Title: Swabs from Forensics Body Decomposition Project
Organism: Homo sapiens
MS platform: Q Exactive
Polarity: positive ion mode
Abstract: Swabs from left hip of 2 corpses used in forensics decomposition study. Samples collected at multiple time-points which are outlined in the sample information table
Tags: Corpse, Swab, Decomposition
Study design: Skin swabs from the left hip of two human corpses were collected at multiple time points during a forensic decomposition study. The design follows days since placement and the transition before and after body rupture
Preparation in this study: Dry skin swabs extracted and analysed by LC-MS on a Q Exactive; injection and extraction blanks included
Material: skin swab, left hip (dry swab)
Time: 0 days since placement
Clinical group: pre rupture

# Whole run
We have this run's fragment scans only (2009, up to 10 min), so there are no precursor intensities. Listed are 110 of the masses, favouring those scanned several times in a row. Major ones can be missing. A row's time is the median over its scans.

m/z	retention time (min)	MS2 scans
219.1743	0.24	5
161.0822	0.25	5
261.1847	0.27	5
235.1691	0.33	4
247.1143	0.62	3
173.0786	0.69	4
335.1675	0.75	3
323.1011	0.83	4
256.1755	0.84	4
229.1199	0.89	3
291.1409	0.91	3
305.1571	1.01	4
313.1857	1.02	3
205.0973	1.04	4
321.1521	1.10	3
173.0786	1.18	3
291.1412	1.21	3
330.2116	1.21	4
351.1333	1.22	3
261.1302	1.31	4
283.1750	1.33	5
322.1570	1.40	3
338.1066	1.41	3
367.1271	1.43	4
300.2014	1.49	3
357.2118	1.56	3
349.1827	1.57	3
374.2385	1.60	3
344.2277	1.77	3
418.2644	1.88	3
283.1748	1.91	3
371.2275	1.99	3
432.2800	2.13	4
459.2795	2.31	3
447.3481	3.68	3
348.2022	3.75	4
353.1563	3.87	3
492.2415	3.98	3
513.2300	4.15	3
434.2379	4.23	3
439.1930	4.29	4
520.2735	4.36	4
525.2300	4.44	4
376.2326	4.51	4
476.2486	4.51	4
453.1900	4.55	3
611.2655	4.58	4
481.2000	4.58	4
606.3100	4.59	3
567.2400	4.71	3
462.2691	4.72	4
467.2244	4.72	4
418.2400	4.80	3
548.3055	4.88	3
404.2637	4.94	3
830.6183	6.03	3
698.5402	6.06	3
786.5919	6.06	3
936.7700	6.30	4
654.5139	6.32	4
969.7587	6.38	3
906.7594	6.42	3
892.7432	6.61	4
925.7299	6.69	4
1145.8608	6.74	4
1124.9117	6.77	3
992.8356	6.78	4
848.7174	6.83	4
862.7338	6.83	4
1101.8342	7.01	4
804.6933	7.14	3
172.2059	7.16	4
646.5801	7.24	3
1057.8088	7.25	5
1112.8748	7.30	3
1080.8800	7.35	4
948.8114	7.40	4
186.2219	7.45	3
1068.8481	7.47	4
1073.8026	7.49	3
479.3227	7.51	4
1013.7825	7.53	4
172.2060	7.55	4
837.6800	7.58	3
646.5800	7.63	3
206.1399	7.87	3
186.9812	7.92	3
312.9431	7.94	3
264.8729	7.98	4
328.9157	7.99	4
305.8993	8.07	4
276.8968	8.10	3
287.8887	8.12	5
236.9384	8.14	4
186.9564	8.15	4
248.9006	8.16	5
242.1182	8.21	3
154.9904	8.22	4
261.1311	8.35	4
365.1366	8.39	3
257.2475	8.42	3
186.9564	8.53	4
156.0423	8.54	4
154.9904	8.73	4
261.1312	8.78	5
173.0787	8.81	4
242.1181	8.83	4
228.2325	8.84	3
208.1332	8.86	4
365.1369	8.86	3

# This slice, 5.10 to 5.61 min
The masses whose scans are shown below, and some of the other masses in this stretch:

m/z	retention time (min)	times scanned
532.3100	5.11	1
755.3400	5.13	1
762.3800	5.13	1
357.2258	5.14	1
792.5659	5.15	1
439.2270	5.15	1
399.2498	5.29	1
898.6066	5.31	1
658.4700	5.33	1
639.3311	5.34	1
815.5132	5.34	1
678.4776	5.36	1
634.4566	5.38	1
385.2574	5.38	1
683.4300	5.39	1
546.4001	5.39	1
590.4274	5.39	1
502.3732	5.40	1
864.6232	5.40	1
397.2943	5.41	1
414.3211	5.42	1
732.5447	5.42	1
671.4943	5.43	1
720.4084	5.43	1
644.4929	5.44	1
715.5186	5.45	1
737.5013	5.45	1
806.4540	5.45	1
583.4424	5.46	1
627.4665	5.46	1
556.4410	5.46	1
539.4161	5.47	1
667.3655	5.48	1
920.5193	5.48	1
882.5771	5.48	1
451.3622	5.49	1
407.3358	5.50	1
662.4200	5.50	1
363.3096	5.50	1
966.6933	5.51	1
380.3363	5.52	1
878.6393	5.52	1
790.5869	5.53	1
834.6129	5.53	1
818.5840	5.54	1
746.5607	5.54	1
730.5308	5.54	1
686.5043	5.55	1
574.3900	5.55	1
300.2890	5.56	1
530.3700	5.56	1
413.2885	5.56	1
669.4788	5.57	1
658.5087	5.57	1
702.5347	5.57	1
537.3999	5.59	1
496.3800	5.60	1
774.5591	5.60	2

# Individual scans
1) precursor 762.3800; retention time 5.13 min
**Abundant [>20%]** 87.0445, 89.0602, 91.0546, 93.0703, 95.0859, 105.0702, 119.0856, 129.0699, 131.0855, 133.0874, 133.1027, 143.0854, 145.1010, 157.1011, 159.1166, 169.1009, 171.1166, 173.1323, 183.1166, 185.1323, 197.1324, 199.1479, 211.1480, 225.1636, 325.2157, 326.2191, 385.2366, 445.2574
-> Fragments with one fitting formula: 173.1323 C13H17+, 171.1166 C13H15+, 169.1009 C13H13+, 159.1166 C12H15+, 157.1011 C12H13+, 145.1010 C11H13+, 143.0854 C11H11+, 131.0855 C10H11+, 129.0699 C10H9+, 119.0856 C9H11+, 105.0702 C8H9+, 95.0859 C7H11+, 93.0703 C7H9+, 91.0546 C7H7+, 89.0602 C4H9O2+, 87.0445 C4H7O2+.

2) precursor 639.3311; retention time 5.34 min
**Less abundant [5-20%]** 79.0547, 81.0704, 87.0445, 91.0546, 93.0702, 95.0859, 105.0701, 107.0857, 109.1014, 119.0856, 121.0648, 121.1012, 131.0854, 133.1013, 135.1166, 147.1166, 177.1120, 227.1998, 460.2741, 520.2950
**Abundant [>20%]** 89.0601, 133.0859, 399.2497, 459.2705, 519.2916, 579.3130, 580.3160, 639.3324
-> Neutral losses: C2H4O2 to 579.3130, C6H12O6 to 459.2705. Fragments with one fitting formula: 147.1166 C11H15+, 135.1166 C10H15+, 131.0854 C10H11+, 121.1012 C9H13+, 119.0856 C9H11+, 109.1014 C8H13+, 107.0857 C8H11+, 105.0701 C8H9+, 95.0859 C7H11+, 93.0702 C7H9+, 91.0546 C7H7+, 89.0601 C4H9O2+, 87.0445 C4H7O2+, 81.0704 C6H9+, 79.0547 C6H7+.

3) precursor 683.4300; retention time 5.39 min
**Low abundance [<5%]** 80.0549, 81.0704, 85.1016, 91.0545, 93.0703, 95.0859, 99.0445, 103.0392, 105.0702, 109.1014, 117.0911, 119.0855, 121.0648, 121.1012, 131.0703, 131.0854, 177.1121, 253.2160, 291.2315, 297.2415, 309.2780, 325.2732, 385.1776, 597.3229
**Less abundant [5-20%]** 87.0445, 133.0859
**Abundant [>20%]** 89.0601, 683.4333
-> Ion formula probably C35H64NaO11+. This ion alone may not settle the call.
Peak formulas, by exact mass: m/z 683.4333 C35H64NaO11+ precursor | m/z 597.3229 C29H50NaO11+ loss of C6H14 | m/z 253.2160 C16H29O2+ | m/z 131.0854 C10H11+ | m/z 131.0703 C6H11O3+ | m/z 121.1012 C9H13+ | m/z 121.0648 C8H9O+ | m/z 119.0855 C9H11+ | m/z 117.0911 C6H13O2+ | m/z 109.1014 C8H13+ | m/z 105.0702 C8H9+ | m/z 103.0392 C4H7O3+ | m/z 99.0445 C5H7O2+ | m/z 95.0859 C7H11+ | m/z 93.0703 C7H9+ | m/z 91.0545 C7H7+ | m/z 89.0601 C4H9O2+ | m/z 87.0445 C4H7O2+ | m/z 85.1016 C6H13+ | m/z 81.0704 C6H9+

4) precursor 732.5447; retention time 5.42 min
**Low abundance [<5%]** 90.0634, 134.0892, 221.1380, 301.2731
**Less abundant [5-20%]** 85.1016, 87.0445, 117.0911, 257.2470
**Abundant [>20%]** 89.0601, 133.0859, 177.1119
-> Tentatively CCCCCCCCCCCCOCCOCCOCCOCCOCCOCCOCCOCCOCCOCCOCCOCCO or a related isomer (C36H74O13, [M+NH4]+). Class: Organooxygen compounds.
Peak formulas, by exact mass: m/z 301.2731 C18H37O3+ | m/z 257.2470 C16H33O2+ | m/z 221.1380 C10H21O5+ | m/z 117.0911 C6H13O2+ | m/z 89.0601 C4H9O2+ | m/z 87.0445 C4H7O2+ | m/z 85.1016 C6H13+

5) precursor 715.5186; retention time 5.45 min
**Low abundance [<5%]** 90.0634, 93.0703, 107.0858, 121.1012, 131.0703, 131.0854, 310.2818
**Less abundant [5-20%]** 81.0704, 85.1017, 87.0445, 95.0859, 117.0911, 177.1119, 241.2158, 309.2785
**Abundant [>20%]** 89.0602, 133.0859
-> Elutes with scan 4, and the two masses fit one molecule, C36H74O13, as [M+NH4]+ there and [M+H]+ here. The ion is then C36H75O13+.
Peak formulas, by exact mass: m/z 309.2785 C20H37O2+ | m/z 241.2158 C15H29O2+ | m/z 131.0854 C10H11+ | m/z 131.0703 C6H11O3+ | m/z 121.1012 C9H13+ | m/z 117.0911 C6H13O2+ | m/z 107.0858 C8H11+ | m/z 95.0859 C7H11+ | m/z 93.0703 C7H9+ | m/z 89.0602 C4H9O2+ | m/z 87.0445 C4H7O2+ | m/z 85.1017 C6H13+ | m/z 81.0704 C6H9+

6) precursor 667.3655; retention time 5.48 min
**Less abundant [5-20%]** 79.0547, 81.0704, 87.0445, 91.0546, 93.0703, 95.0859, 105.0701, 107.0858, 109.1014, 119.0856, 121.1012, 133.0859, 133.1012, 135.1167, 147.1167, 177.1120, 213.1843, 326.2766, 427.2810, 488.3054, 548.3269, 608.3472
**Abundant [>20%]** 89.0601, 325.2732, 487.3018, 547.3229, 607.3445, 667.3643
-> Neutral losses: C2H4O2 to 607.3445, C6H12O6 to 487.3018. Fragments with one fitting formula: 147.1167 C11H15+, 135.1167 C10H15+, 121.1012 C9H13+, 119.0856 C9H11+, 109.1014 C8H13+, 107.0858 C8H11+, 105.0701 C8H9+, 95.0859 C7H11+, 93.0703 C7H9+, 91.0546 C7H7+, 89.0601 C4H9O2+, 87.0445 C4H7O2+, 81.0704 C6H9+, 79.0547 C6H7+.

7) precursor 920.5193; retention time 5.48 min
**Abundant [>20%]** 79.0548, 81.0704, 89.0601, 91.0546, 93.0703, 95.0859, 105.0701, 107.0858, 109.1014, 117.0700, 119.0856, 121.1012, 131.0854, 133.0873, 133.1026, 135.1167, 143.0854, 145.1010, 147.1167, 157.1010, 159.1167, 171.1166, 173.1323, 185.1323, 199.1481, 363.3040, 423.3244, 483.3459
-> Ion formula probably C45H78NO18+.
Peak formulas, by exact mass: m/z 483.3459 C31H47O4+ | m/z 363.3040 C27H39+ | m/z 199.1481 C15H19+ | m/z 185.1323 C14H17+ | m/z 173.1323 C13H17+ | m/z 171.1166 C13H15+ | m/z 159.1167 C12H15+ | m/z 157.1010 C12H13+ | m/z 147.1167 C11H15+ | m/z 145.1010 C11H13+ | m/z 143.0854 C11H11+ | m/z 135.1167 C10H15+ | m/z 131.0854 C10H11+ | m/z 121.1012 C9H13+ | m/z 119.0856 C9H11+ | m/z 117.0700 C9H9+ | m/z 109.1014 C8H13+ | m/z 107.0858 C8H11+ | m/z 105.0701 C8H9+ | m/z 95.0859 C7H11+ | m/z 93.0703 C7H9+ | m/z 91.0546 C7H7+ | m/z 89.0601 C4H9O2+ | m/z 81.0704 C6H9+ | m/z 79.0548 C6H7+

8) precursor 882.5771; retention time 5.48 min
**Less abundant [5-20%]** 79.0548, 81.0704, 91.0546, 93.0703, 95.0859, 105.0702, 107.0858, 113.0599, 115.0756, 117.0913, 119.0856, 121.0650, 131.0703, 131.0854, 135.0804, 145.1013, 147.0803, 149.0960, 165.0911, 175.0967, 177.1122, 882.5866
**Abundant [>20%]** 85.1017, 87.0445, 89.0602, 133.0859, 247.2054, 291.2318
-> Fragments with one fitting formula: 145.1013 C11H13+, 131.0854 C10H11+, 121.0650 C8H9O+, 119.0856 C9H11+, 117.0913 C6H13O2+, 115.0756 C6H11O2+, 113.0599 C6H9O2+, 107.0858 C8H11+, 105.0702 C8H9+, 95.0859 C7H11+, 93.0703 C7H9+, 91.0546 C7H7+, 89.0602 C4H9O2+, 87.0445 C4H7O2+, 85.1017 C6H13+, 81.0704 C6H9+, 79.0548 C6H7+.

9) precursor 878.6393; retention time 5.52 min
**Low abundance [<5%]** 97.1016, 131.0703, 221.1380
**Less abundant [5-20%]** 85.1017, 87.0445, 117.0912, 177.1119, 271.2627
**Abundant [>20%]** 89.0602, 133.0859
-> Likely formula C43H88O16 ([M+NH4]+, ion C43H92NO16+).
Structure candidates for C43H88O16 [M+NH4]+, most likely first: CCCCCCCCCCCCCOCCOCCOCCOCCOCCOCCOCCOCCOCCOCCOCCOCCOCCOCCOCCO 0.36 | CC(C)CCCCCCCCCCOCCOCCOCCOCCOCCOCCOCCOCCOCCOCCOCCOCCOCCOCCOCCO 0.07 | none of these 0.57
Peak formulas, by exact mass: m/z 271.2627 C17H35O2+ | m/z 221.1380 C10H21O5+ | m/z 131.0703 C6H11O3+ | m/z 117.0912 C6H13O2+ | m/z 97.1016 C7H13+ | m/z 89.0602 C4H9O2+ | m/z 87.0445 C4H7O2+ | m/z 85.1017 C6H13+

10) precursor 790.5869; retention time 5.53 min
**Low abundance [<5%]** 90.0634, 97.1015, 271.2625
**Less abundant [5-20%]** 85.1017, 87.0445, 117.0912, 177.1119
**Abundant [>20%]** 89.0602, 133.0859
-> Likely formula C39H80O14 ([M+NH4]+, ion C39H84NO14+).
Structure candidates for C39H80O14 [M+NH4]+, most likely first: CCCCCCCCCCCCCOCCOCCOCCOCCOCCOCCOCCOCCOCCOCCOCCOCCOCCO 0.45 | CC(C)CCCCCCCCCCOCCOCCOCCOCCOCCOCCOCCOCCOCCOCCOCCOCCOCCO 0.05 | none of these 0.50
Peak formulas, by exact mass: m/z 271.2625 C17H35O2+ | m/z 117.0912 C6H13O2+ | m/z 97.1015 C7H13+ | m/z 89.0602 C4H9O2+ | m/z 87.0445 C4H7O2+ | m/z 85.1017 C6H13+

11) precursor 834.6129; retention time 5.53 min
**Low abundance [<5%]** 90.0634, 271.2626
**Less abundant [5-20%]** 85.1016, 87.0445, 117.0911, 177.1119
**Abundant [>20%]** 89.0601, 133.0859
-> Tentatively CCCCCCCCCCCCCOCCOCCOCCOCCOCCOCCOCCOCCOCCOCCOCCOCCOCCOCCO or a related isomer (C41H84O15, [M+NH4]+).
Structure candidates for C41H84O15 [M+NH4]+, most likely first: CCCCCCCCCCCCCOCCOCCOCCOCCOCCOCCOCCOCCOCCOCCOCCOCCOCCOCCO 0.37 | CC(C)CCCCCCCCCCOCCOCCOCCOCCOCCOCCOCCOCCOCCOCCOCCOCCOCCOCCO 0.05 | none of these 0.58
Peak formulas, by exact mass: m/z 271.2626 C17H35O2+ | m/z 117.0911 C6H13O2+ | m/z 89.0601 C4H9O2+ | m/z 87.0445 C4H7O2+ | m/z 85.1016 C6H13+

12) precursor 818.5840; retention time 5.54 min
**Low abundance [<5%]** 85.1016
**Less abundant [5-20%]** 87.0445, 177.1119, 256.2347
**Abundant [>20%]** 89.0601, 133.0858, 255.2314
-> Likely CCCCCCCCCCCCCC(=O)OCCOCCOCCOCCOCCOCCOCCOCCOCCOCCOCCOCCOCCO or a close isomer (C40H80O15, [M+NH4]+).
Peak formulas, by exact mass: m/z 255.2314 C16H31O2+ | m/z 89.0601 C4H9O2+ | m/z 87.0445 C4H7O2+ | m/z 85.1016 C6H13+

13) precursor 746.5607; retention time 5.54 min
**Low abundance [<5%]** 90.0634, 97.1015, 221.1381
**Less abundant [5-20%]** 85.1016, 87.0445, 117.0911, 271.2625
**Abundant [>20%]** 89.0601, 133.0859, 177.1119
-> Tentatively CCCCCCCCCCCCCOCCOCCOCCOCCOCCOCCOCCOCCOCCOCCOCCOCCO or a related isomer (C37H76O13, [M+NH4]+).
Structure candidates for C37H76O13 [M+NH4]+, most likely first: CCCCCCCCCCCCCOCCOCCOCCOCCOCCOCCOCCOCCOCCOCCOCCOCCO 0.37 | CC(C)CCCCCCCCCCOCCOCCOCCOCCOCCOCCOCCOCCOCCOCCOCCOCCO 0.04 | none of these 0.59
Peak formulas, by exact mass: m/z 271.2625 C17H35O2+ | m/z 221.1381 C10H21O5+ | m/z 117.0911 C6H13O2+ | m/z 97.1015 C7H13+ | m/z 89.0601 C4H9O2+ | m/z 87.0445 C4H7O2+ | m/z 85.1016 C6H13+

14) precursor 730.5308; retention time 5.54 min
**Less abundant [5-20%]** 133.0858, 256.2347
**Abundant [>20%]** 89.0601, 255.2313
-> Likely CCCCCCCCCCCCCC(=O)OCCOCCOCCOCCOCCOCCOCCOCCOCCOCCOCCO or a close isomer (C36H72O13, [M+NH4]+).
Peak formulas, by exact mass: m/z 255.2313 C16H31O2+ | m/z 89.0601 C4H9O2+

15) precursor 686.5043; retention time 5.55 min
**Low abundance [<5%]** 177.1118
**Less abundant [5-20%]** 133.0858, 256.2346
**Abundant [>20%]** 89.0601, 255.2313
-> Tentatively CCCCCCCCCCCCCC(=O)OCCOCCOCCOCCOCCOCCOCCOCCOCCOCCO or a related isomer (C34H68O12, [M+NH4]+).
Peak formulas, by exact mass: m/z 255.2313 C16H31O2+ | m/z 89.0601 C4H9O2+

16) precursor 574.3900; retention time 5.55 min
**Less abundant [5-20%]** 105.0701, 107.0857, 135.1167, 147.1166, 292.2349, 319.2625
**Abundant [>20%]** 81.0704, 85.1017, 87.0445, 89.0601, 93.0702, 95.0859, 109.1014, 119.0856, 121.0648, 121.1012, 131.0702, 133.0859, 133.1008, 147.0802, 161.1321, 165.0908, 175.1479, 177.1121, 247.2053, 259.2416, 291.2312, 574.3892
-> Fragments with one fitting formula: 161.1321 C12H17+, 147.1166 C11H15+, 135.1167 C10H15+, 121.1012 C9H13+, 119.0856 C9H11+, 109.1014 C8H13+, 107.0857 C8H11+, 105.0701 C8H9+, 95.0859 C7H11+, 93.0702 C7H9+, 89.0601 C4H9O2+, 87.0445 C4H7O2+, 85.1017 C6H13+, 81.0704 C6H9+.

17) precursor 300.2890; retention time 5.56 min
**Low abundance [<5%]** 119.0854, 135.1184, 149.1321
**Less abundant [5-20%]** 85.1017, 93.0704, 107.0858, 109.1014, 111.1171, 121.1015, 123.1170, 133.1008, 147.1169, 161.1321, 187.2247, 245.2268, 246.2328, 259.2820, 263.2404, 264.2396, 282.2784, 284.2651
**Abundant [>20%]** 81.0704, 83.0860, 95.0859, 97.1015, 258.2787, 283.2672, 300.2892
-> The ion is C18H38NO2+. Possibly formed in the source.
Peak formulas, by exact mass: m/z 300.2892 C18H38NO2+ precursor | m/z 282.2784 C18H36NO+ loss of H2O | m/z 258.2787 C16H36NO+ loss of C2H2O | m/z 161.1321 C12H17+ | m/z 149.1321 C11H17+ | m/z 147.1169 C11H15+ | m/z 123.1170 C9H15+ | m/z 121.1015 C9H13+ | m/z 119.0854 C9H11+ | m/z 111.1171 C8H15+ | m/z 109.1014 C8H13+ | m/z 107.0858 C8H11+ | m/z 97.1015 C7H13+ | m/z 95.0859 C7H11+ | m/z 93.0704 C7H9+ | m/z 85.1017 C6H13+ | m/z 83.0860 C6H11+ | m/z 81.0704 C6H9+

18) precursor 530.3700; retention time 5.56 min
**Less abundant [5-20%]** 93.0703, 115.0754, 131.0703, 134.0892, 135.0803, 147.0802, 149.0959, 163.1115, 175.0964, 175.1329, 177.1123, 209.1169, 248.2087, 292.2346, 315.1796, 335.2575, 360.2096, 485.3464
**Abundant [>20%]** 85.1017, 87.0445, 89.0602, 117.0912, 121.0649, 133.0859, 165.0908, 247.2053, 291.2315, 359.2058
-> Formula candidates: C28H52NO8+, score 0.26. Fragments with one fitting formula: 117.0912 C6H13O2+, 93.0703 C7H9+, 89.0602 C4H9O2+, 87.0445 C4H7O2+, 85.1017 C6H13+.

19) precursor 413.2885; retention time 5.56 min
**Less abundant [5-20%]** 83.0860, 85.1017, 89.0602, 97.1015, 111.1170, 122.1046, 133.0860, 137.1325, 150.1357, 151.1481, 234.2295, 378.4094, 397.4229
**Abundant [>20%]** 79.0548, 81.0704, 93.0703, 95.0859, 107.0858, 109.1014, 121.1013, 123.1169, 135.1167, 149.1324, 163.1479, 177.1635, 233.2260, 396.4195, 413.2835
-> Ion formula probably C23H41O6+.
Structure candidates for C23H40O6 [M+H]+, most likely first: 2,4-diacetyloxyheptadec-16-enyl acetate, C=CCCCCCCCCCCCC(CC(COC(C)=O)OC(C)=O)OC(C)=O 0.22 | none of these 0.78
Peak formulas, by exact mass: m/z 233.2260 C17H29+ | m/z 177.1635 C13H21+ | m/z 163.1479 C12H19+ | m/z 151.1481 C11H19+ | m/z 149.1324 C11H17+ | m/z 137.1325 C10H17+ | m/z 135.1167 C10H15+ | m/z 123.1169 C9H15+ | m/z 121.1013 C9H13+ | m/z 111.1170 C8H15+ | m/z 109.1014 C8H13+ | m/z 107.0858 C8H11+ | m/z 97.1015 C7H13+ | m/z 95.0859 C7H11+ | m/z 93.0703 C7H9+ | m/z 85.1017 C6H13+ | m/z 83.0860 C6H11+ | m/z 81.0704 C6H9+ | m/z 79.0548 C6H7+

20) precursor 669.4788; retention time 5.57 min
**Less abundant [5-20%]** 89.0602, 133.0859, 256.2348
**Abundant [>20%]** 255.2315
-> Appears at about the same time as scan 15, and together they fit one molecule, C34H68O12, as [M+NH4]+ there and [M+H]+ here. So this ion is probably C34H69O12+.
Peak formulas, by exact mass: m/z 255.2315 C16H31O2+ | m/z 89.0602 C4H9O2+

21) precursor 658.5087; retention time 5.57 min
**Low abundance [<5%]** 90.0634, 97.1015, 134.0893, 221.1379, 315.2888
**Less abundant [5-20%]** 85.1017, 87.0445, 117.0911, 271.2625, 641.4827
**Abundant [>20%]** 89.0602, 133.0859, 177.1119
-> Tentatively C13-Alcohol-10-ethoxylate, CCCCCCCCCCCCCOCCOCCOCCOCCOCCOCCOCCOCCOCCOCCO or a related isomer (C33H68O11, [M+NH4]+).
Structure candidates for C33H68O11 [M+NH4]+, most likely first: C13-Alcohol-10-ethoxylate, CCCCCCCCCCCCCOCCOCCOCCOCCOCCOCCOCCOCCOCCOCCO 0.41 | CC(C)CCCCCCCCCCOCCOCCOCCOCCOCCOCCOCCOCCOCCOCCO 0.05 | none of these 0.54
Peak formulas, by exact mass: m/z 641.4827 C33H69O11+ loss of NH3 | m/z 315.2888 C19H39O3+ | m/z 271.2625 C17H35O2+ | m/z 221.1379 C10H21O5+ | m/z 117.0911 C6H13O2+ | m/z 97.1015 C7H13+ | m/z 89.0602 C4H9O2+ | m/z 87.0445 C4H7O2+ | m/z 85.1017 C6H13+

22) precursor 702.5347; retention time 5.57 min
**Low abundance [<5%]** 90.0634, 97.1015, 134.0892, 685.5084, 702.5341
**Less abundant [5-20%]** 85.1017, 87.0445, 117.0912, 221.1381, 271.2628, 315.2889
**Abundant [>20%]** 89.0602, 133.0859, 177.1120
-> Likely formula C35H72O12 ([M+NH4]+, ion C35H76NO12+). Class: Organooxygen compounds.
Structure candidates for C35H72O12 [M+NH4]+, most likely first: CCCCCCCCCCCCCOCCOCCOCCOCCOCCOCCOCCOCCOCCOCCOCCO 0.47 | CC(C)CCCCCCCCCCOCCOCCOCCOCCOCCOCCOCCOCCOCCOCCOCCO 0.04 | none of these 0.49
Peak formulas, by exact mass: m/z 702.5341 C35H76NO12+ precursor | m/z 685.5084 C35H73O12+ loss of NH3 | m/z 315.2889 C19H39O3+ | m/z 271.2628 C17H35O2+ | m/z 221.1381 C10H21O5+ | m/z 117.0912 C6H13O2+ | m/z 97.1015 C7H13+ | m/z 89.0602 C4H9O2+ | m/z 87.0445 C4H7O2+ | m/z 85.1017 C6H13+

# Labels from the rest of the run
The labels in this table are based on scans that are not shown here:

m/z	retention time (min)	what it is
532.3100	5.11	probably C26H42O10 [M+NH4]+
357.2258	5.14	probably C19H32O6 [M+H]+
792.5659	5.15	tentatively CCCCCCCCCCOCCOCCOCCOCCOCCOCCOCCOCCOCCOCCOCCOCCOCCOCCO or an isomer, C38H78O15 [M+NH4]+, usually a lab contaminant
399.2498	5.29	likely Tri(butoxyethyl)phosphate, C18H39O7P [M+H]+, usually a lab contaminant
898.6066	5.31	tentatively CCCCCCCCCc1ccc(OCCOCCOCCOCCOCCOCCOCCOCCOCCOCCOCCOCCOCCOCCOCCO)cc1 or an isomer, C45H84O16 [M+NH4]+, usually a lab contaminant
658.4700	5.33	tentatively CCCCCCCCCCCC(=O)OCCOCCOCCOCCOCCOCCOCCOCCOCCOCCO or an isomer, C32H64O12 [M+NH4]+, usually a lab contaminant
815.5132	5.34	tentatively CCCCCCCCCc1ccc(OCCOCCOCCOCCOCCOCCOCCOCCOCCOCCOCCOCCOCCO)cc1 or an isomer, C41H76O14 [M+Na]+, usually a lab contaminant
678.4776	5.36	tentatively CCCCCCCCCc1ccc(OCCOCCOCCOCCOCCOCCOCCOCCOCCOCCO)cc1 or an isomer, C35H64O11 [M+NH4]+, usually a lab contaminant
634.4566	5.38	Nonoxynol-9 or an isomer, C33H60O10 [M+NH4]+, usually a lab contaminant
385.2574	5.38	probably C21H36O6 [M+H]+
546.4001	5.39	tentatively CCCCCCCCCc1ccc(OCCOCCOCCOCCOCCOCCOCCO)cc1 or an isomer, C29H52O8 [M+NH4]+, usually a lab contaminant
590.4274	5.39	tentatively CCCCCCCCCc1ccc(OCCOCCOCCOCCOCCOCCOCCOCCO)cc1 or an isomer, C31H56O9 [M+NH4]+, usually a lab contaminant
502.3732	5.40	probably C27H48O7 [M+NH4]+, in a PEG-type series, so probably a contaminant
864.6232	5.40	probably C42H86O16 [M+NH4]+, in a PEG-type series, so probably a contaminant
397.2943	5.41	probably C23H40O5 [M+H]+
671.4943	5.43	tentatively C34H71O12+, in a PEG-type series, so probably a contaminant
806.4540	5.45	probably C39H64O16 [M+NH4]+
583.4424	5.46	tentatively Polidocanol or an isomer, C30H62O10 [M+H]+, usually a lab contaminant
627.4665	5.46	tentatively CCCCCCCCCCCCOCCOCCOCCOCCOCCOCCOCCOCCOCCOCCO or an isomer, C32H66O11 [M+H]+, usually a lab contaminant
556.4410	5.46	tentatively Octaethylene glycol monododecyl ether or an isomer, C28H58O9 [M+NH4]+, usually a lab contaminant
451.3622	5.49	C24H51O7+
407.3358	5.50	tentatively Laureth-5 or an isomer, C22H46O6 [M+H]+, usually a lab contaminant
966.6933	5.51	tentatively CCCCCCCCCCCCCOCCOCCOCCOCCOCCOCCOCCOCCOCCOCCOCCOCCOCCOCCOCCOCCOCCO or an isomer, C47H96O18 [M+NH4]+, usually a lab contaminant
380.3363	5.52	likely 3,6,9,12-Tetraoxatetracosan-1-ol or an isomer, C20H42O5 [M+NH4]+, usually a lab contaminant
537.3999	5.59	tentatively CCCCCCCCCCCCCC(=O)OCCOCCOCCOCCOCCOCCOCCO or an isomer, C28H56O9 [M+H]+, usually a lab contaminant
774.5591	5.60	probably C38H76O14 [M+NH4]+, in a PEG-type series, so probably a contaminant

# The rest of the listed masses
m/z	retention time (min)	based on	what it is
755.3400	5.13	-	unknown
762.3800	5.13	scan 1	unknown
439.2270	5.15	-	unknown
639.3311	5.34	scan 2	unknown
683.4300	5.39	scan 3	tentatively C35H64NaO11+
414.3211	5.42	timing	probably [M+NH4]+ of the molecule that gives 397.2943 (C23H40O5)
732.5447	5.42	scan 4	tentatively CCCCCCCCCCCCOCCOCCOCCOCCOCCOCCOCCOCCOCCOCCOCCOCCO or an isomer, C36H74O13 [M+NH4]+, usually a lab contaminant
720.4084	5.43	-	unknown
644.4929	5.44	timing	probably [M+NH4]+ of the molecule that gives 627.4665 (tentatively CCCCCCCCCCCCOCCOCCOCCOCCOCCOCCOCCOCCOCCOCCO or an isomer), usually a lab contaminant
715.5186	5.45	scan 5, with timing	probably [M+H]+ of the molecule that gives 732.5447 (C36H74O13), usually a lab contaminant
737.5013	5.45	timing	probably [M+Na]+ of the molecule that gives 732.5447 (C36H74O13), usually a lab contaminant
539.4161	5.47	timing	probably [M+H]+ of the molecule that gives 556.4410 (tentatively Octaethylene glycol monododecyl ether or an isomer), usually a lab contaminant
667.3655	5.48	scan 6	unknown
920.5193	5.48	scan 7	tentatively C45H78NO18+
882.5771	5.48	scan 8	unknown
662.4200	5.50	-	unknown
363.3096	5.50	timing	probably [M+H]+ of the molecule that gives 380.3363 (likely 3,6,9,12-Tetraoxatetracosan-1-ol or an isomer), usually a lab contaminant
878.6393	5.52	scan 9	probably C43H88O16 [M+NH4]+
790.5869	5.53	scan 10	probably C39H80O14 [M+NH4]+
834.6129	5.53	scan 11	tentatively CCCCCCCCCCCCCOCCOCCOCCOCCOCCOCCOCCOCCOCCOCCOCCOCCOCCOCCO or an isomer, C41H84O15 [M+NH4]+, usually a lab contaminant
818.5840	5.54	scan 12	likely CCCCCCCCCCCCCC(=O)OCCOCCOCCOCCOCCOCCOCCOCCOCCOCCOCCOCCOCCO or an isomer, C40H80O15 [M+NH4]+, usually a lab contaminant
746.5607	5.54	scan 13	tentatively CCCCCCCCCCCCCOCCOCCOCCOCCOCCOCCOCCOCCOCCOCCOCCOCCO or an isomer, C37H76O13 [M+NH4]+, usually a lab contaminant
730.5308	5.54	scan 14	likely CCCCCCCCCCCCCC(=O)OCCOCCOCCOCCOCCOCCOCCOCCOCCOCCOCCO or an isomer, C36H72O13 [M+NH4]+, usually a lab contaminant
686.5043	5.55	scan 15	tentatively CCCCCCCCCCCCCC(=O)OCCOCCOCCOCCOCCOCCOCCOCCOCCOCCO or an isomer, C34H68O12 [M+NH4]+, usually a lab contaminant
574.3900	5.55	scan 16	unknown
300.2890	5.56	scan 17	C18H38NO2+
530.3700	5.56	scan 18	unknown
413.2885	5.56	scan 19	tentatively C23H41O6+
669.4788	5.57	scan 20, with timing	probably [M+H]+ of the molecule that gives 686.5043 (C34H68O12), usually a lab contaminant
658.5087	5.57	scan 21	tentatively C13-Alcohol-10-ethoxylate or an isomer, C33H68O11 [M+NH4]+, usually a lab contaminant
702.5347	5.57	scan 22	probably C35H72O12 [M+NH4]+
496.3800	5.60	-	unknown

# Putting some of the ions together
- At 5.41 min, 2 masses probably come from one molecule, C23H40O5: 397.2943 [M+H]+ and 414.3211 [M+NH4]+.
- At 5.42 min, 3 masses probably come from one molecule, tentatively CCCCCCCCCCCCOCCOCCOCCOCCOCCOCCOCCOCCOCCOCCOCCOCCO or an isomer (C36H74O13), usually a lab contaminant: 732.5447 [M+NH4]+, 715.5186 [M+H]+ and 737.5013 [M+Na]+.
- At 5.46 min, 2 masses probably come from one molecule, tentatively CCCCCCCCCCCCOCCOCCOCCOCCOCCOCCOCCOCCOCCOCCO or an isomer (C32H66O11), usually a lab contaminant: 627.4665 [M+H]+ and 644.4929 [M+NH4]+.
- At 5.46 min, 2 masses probably come from one molecule, tentatively Octaethylene glycol monododecyl ether or an isomer (C28H58O9), usually a lab contaminant: 556.4410 [M+NH4]+ and 539.4161 [M+H]+.
- At 5.52 min, 2 masses probably come from one molecule, likely 3,6,9,12-Tetraoxatetracosan-1-ol or an isomer (C20H42O5), usually a lab contaminant: 380.3363 [M+NH4]+ and 363.3096 [M+H]+.
- At 5.55 min, 2 masses probably come from one molecule, tentatively CCCCCCCCCCCCCC(=O)OCCOCCOCCOCCOCCOCCOCCOCCOCCOCCO or an isomer (C34H68O12), usually a lab contaminant: 686.5043 [M+NH4]+ and 669.4788 [M+H]+.